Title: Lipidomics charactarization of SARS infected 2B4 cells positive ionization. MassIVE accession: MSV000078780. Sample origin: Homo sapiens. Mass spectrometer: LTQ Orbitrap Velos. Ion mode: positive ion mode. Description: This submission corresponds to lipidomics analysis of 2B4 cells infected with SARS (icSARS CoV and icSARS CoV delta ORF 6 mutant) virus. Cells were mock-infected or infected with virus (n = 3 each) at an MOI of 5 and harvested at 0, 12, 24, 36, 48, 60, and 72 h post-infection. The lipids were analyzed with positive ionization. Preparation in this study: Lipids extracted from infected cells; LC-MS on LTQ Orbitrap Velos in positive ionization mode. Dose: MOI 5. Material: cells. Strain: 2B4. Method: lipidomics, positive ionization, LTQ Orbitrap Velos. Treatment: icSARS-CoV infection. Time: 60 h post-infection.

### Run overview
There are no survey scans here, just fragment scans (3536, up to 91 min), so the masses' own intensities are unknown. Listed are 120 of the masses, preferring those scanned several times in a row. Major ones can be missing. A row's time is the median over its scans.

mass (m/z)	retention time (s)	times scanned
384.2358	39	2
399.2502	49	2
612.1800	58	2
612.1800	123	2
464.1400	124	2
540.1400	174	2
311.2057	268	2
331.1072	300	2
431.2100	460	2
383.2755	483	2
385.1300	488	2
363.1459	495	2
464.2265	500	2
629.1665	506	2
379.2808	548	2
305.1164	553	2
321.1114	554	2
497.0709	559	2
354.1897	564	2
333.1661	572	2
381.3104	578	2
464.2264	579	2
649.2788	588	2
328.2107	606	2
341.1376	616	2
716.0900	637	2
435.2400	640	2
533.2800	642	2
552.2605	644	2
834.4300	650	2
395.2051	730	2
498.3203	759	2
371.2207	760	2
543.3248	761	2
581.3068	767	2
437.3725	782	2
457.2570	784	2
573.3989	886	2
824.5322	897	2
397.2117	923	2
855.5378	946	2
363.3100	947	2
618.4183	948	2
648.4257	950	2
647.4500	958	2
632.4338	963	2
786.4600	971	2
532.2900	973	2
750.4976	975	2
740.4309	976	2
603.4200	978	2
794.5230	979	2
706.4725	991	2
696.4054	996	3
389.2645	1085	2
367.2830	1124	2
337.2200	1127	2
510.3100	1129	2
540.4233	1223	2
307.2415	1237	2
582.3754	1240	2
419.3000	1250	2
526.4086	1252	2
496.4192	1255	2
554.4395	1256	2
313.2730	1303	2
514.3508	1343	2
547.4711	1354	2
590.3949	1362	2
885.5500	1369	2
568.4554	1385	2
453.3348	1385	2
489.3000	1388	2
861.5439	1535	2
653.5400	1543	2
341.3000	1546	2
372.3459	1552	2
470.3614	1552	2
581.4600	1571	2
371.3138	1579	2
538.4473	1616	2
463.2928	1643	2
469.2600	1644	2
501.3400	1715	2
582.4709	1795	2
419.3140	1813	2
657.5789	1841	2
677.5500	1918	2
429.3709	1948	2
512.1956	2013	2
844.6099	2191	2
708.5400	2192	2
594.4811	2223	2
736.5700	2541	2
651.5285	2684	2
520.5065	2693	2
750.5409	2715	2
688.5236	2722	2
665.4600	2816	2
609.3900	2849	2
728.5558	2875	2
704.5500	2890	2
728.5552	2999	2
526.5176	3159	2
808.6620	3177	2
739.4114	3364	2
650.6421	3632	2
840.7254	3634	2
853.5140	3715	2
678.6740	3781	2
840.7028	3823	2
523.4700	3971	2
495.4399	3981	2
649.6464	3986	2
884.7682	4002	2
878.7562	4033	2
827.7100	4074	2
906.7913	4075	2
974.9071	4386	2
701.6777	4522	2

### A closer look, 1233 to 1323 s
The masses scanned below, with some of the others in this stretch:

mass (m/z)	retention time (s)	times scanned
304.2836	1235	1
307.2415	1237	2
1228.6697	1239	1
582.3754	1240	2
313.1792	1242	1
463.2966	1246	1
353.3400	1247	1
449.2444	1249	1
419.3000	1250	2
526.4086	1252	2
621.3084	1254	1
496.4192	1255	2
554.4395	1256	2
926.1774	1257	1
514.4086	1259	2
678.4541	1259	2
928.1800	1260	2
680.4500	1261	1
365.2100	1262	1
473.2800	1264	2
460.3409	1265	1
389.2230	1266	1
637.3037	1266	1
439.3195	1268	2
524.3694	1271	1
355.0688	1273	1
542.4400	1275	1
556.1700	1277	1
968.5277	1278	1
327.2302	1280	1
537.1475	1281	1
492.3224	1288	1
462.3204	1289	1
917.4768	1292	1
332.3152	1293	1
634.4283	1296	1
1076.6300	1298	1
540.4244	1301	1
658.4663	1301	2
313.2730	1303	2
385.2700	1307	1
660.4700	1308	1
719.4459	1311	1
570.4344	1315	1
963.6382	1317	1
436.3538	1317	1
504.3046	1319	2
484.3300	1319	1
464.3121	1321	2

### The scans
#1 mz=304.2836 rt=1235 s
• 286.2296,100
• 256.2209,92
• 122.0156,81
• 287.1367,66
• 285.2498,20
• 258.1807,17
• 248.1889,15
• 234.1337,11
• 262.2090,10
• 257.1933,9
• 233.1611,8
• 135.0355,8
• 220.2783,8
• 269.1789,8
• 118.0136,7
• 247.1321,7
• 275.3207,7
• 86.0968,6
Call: The ion is C17H38NO3+. A better scan would help confirm this. Some main peaks are unassigned, so the spectrum may be mixed.

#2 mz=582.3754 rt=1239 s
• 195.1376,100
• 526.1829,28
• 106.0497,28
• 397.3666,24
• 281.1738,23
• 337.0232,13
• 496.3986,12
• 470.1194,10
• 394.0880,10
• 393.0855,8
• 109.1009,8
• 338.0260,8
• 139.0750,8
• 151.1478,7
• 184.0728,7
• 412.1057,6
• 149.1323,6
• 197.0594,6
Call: Probably LPS 22:0, C28H56NO9P, as [M+H]+.
Peaks:
- 397.3666 C25H49O3+
- 281.1738 C16H25O4+
- 197.0594 C13H9O2+
- 195.1376 C12H19O2+
- 184.0728 C5H15NO4P+
- 151.1478 C11H19+
- 149.1323 C11H17+
- 139.0750 C8H11O2+
- 109.1009 C8H13+
- 106.0497 C3H8NO3+

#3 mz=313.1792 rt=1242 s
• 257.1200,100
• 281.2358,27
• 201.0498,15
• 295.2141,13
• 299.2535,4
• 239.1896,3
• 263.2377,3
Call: Best ion formula, uncertain: C20H25O3+. A better scan would help confirm this. Some main peaks are unassigned, so the spectrum may be mixed.

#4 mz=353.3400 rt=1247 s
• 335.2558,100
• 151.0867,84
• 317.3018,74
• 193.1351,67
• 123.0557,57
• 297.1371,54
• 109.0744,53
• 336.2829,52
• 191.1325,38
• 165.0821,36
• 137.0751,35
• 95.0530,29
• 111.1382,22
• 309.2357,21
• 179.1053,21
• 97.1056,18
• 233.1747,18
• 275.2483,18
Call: The ion is C23H45O2+. A better scan would help confirm this. Some main peaks are unassigned, so the spectrum may be mixed.

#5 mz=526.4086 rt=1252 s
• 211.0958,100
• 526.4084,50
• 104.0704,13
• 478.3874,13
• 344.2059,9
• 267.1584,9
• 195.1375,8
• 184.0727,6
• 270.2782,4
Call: Level 4: C30H55NO6 | [M+H]+.
Peaks:
- 526.4084 C30H56NO6+ precursor
- 478.3874 C29H52NO4+ (CH4O2 lost)
- 344.2059 C17H30NO6+
- 270.2782 C17H36NO+
- 267.1584 C15H23O4+
- 211.0958 C11H15O4+
- 195.1375 C12H19O2+
- 104.0704 C4H10NO2+

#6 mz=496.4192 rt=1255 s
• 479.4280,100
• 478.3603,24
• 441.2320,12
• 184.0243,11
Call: Best ion formula, uncertain: C26H58NO7+. A better scan would help confirm this. Some main peaks are unassigned, so the spectrum may be mixed.

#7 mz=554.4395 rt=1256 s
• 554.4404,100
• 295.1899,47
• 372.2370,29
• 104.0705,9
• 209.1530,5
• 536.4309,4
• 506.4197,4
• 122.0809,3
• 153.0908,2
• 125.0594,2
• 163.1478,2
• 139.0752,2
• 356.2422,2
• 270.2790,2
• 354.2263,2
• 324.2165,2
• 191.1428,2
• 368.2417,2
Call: The ion is C32H60NO6+.
Peaks:
- 554.4404 C32H60NO6+ precursor
- 536.4309 C32H58NO5+ (H2O lost)
- 506.4197 C31H56NO4+ (CH4O2 lost)
- 372.2370 C19H34NO6+
- 356.2422 C19H34NO5+
- 295.1899 C17H27O4+
- 270.2790 C17H36NO+
- 209.1530 C13H21O2+
- 163.1478 C12H19+
- 153.0908 C9H13O2+
- 139.0752 C8H11O2+
- 125.0594 C7H9O2+
- 122.0809 C4H12NO3+
- 104.0705 C4H10NO2+

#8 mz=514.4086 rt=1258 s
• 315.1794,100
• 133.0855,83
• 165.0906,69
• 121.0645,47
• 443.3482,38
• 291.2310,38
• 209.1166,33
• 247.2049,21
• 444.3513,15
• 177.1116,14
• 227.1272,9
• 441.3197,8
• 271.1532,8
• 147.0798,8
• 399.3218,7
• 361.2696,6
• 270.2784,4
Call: Ion C29H56NO6+, likely [M+NH4]+ of C29H52O6; structure open.
Peaks:
- 441.3197 C25H45O6+ (C4H11N lost)
- 315.1794 C16H27O6+
- 271.1532 C14H23O5+
- 247.2049 C17H27O+
- 227.1272 C12H19O4+
- 209.1166 C12H17O3+
- 165.0906 C10H13O2+
- 147.0798 C10H11O+
- 121.0645 C8H9O+

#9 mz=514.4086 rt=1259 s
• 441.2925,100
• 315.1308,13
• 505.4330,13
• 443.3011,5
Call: The ion is C29H56NO6+. A better scan would help confirm this. Some main peaks are unassigned, so the spectrum may be mixed.

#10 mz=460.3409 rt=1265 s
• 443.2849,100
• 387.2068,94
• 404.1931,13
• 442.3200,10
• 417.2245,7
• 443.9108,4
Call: The ion is C28H46NO4+. A better scan would help confirm this. Some main peaks are unassigned, so the spectrum may be mixed.

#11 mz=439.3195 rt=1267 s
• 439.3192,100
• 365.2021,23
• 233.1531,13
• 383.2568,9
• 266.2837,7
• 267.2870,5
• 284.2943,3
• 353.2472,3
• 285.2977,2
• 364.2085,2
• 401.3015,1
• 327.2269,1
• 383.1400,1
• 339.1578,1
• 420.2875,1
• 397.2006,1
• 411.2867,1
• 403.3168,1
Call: Best ion formula, uncertain: C29H43O3+. A better scan would help confirm this.

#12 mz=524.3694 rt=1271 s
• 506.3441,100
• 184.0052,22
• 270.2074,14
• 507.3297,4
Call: The ion is C26H55NO7P+. A better scan would help confirm this. Some main peaks are unassigned, so the spectrum may be mixed.

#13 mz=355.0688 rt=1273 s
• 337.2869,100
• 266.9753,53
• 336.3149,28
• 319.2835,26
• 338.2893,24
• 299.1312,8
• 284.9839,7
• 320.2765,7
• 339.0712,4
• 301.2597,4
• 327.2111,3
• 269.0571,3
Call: Likely siloxane background ion. A better scan would help confirm this.

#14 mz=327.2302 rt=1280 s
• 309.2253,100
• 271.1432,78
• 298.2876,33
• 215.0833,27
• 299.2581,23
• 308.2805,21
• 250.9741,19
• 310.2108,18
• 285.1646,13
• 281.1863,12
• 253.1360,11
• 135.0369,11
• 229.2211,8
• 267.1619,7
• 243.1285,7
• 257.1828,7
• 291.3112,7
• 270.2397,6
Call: Best ion formula, uncertain: C22H31O2+. Some main peaks are unassigned, so the spectrum may be mixed.

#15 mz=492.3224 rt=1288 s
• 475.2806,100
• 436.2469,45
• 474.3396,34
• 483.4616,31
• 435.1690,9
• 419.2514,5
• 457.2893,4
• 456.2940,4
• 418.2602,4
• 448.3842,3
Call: Best ion formula, uncertain: C28H47NO4P+. This ion alone may not settle the call.

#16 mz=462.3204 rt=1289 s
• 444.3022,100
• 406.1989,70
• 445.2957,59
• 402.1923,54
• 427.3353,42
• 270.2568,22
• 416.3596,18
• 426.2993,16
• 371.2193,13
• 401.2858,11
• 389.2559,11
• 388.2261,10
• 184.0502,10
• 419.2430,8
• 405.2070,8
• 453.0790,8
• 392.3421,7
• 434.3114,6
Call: Best ion formula, uncertain: C27H44NO5+. Some main peaks are unassigned, so the spectrum may be mixed.

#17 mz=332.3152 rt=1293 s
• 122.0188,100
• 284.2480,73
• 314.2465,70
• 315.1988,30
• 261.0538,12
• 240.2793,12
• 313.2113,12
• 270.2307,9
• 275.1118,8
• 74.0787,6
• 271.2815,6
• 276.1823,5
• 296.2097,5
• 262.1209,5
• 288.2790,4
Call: Best ion formula, uncertain: C19H42NO3+. A better scan would help confirm this. Some main peaks are unassigned, so the spectrum may be mixed.

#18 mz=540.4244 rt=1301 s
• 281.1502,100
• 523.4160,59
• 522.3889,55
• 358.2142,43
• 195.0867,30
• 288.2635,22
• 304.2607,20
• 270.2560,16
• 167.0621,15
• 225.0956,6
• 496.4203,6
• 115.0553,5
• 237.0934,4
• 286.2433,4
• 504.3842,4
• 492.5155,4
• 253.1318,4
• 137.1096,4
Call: Best ion formula, uncertain: C31H58NO6+. Some main peaks are unassigned, so the spectrum may be mixed.

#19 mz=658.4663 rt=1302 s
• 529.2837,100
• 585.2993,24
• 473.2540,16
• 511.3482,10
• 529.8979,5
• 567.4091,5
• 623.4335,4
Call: The ion is C39H64NO7+. A better scan would help confirm this. Some main peaks are unassigned, so the spectrum may be mixed.

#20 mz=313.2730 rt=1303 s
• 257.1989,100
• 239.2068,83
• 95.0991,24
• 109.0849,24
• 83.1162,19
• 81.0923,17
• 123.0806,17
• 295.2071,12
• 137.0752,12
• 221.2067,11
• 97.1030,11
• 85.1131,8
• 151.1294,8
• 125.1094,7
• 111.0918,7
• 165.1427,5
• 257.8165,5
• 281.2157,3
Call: The ion is C19H37O3+. A better scan would help confirm this. Some main peaks are unassigned, so the spectrum may be mixed.

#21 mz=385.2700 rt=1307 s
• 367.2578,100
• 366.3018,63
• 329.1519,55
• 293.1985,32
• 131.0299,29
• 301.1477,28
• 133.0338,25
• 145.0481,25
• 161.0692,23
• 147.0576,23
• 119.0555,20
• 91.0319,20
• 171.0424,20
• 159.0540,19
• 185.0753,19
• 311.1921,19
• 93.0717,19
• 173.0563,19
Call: No confident formula. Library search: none.

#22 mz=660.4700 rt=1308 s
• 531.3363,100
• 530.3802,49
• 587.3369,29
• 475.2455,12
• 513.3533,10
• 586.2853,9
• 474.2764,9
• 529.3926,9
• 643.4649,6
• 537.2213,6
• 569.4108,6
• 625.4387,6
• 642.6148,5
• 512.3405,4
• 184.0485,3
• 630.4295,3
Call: Best ion formula, uncertain: C39H64NO7+. What was isolated is the M+2 isotope of that ion.

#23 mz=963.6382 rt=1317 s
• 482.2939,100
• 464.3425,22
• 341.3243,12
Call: The ion is C46H97N2O14P2+. A better scan would help confirm this.

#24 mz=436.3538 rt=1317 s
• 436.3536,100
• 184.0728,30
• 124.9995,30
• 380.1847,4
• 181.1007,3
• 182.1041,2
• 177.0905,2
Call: Ion C23H51NO4P+, likely [M+H]+ of C23H50NO4P; structure open.
Peaks:
- 436.3536 C23H51NO4P+ precursor
- 184.0728 C5H15NO4P+
- 124.9995 C2H6O4P+
Ranked candidates:
- 2-[hydroxy(octadecoxy)phosphoryl]oxyethyl-trimethylazanium, CCCCCCCCCCCCCCCCCCOP(=O)([O-])OCC[N+](C)(C)C as [M+H]+: 0.48
- CCCCCCCCCCCCCCCCC(C)OP(=O)(O)OCC[N+](C)(C)C as [M+H]+: 0.05
- something else: 0.47

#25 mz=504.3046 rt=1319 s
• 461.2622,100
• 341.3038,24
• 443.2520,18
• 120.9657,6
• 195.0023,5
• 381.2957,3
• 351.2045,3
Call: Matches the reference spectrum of LPE 18:0: C23H48NO7P, ion [M+Na]+. Compound class: lysophosphatidylethanolamine.
Peaks:
- 461.2622 C21H43NaO7P+ (C2H5N lost)
- 443.2520 C21H41NaO6P+ (C2H7NO lost)
- 381.2957 C21H42NaO4+
- 341.3038 C21H41O3+
- 195.0023 C3H9NaO6P+

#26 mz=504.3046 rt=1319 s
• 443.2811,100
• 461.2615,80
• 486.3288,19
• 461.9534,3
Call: The ion is C23H48NNaO7P+. A better scan would help confirm this.

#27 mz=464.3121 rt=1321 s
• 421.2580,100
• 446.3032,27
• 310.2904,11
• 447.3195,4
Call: The ion is C23H47NO6P+. Class: Glycerophospholipids. A better scan would help confirm this.
Peaks:
- 446.3032 C23H45NO5P+ (H2O lost)

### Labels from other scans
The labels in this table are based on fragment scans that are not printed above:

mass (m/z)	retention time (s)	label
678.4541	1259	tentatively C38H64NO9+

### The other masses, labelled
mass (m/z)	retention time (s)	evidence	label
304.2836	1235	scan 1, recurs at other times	probably C17H38NO3+ (the spectrum may be mixed) (perhaps background, or a peak's tail)
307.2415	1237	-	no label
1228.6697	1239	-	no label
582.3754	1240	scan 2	likely LPS 22:0, C28H56NO9P [M+H]+
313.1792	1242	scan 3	tentatively C20H25O3+ (the spectrum may be mixed)
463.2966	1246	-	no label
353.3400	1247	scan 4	probably C23H45O2+ (the spectrum may be mixed)
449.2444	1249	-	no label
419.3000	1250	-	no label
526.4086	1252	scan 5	probably C30H55NO6 [M+H]+
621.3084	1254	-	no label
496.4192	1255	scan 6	tentatively C26H58NO7+ (the spectrum may be mixed)
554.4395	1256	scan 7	C32H60NO6+
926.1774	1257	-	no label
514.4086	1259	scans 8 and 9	probably C29H52O6 [M+NH4]+
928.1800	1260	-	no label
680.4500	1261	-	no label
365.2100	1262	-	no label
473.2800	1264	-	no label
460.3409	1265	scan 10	probably C28H46NO4+ (the spectrum may be mixed)
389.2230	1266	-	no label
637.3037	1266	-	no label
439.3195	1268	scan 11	tentatively C29H43O3+
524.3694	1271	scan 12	probably C26H55NO7P+ (the spectrum may be mixed)
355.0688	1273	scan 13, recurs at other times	probably a siloxane background ion (perhaps background, or a peak's tail)
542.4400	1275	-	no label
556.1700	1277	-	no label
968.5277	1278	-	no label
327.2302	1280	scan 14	tentatively C22H31O2+ (the spectrum may be mixed)
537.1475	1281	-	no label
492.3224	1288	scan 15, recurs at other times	tentatively C28H47NO4P+ (perhaps background, or a peak's tail)
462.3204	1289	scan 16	tentatively C27H44NO5+ (the spectrum may be mixed)
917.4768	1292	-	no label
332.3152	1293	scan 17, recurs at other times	tentatively C19H42NO3+ (the spectrum may be mixed) (perhaps background, or a peak's tail)
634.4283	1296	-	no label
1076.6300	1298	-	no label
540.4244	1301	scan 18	tentatively C31H58NO6+ (the spectrum may be mixed)
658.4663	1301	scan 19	probably C39H64NO7+ (the spectrum may be mixed)
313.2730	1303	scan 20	probably C19H37O3+ (the spectrum may be mixed)
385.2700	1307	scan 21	no label
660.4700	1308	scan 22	perhaps an isotope peak of C39H64NO7+
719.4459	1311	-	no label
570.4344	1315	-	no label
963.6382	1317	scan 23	probably C46H97N2O14P2+
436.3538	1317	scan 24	probably C23H50NO4P [M+H]+
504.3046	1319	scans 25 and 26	putatively LPE 18:0, C23H48NO7P [M+Na]+
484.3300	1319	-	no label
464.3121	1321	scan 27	probably C23H47NO6P+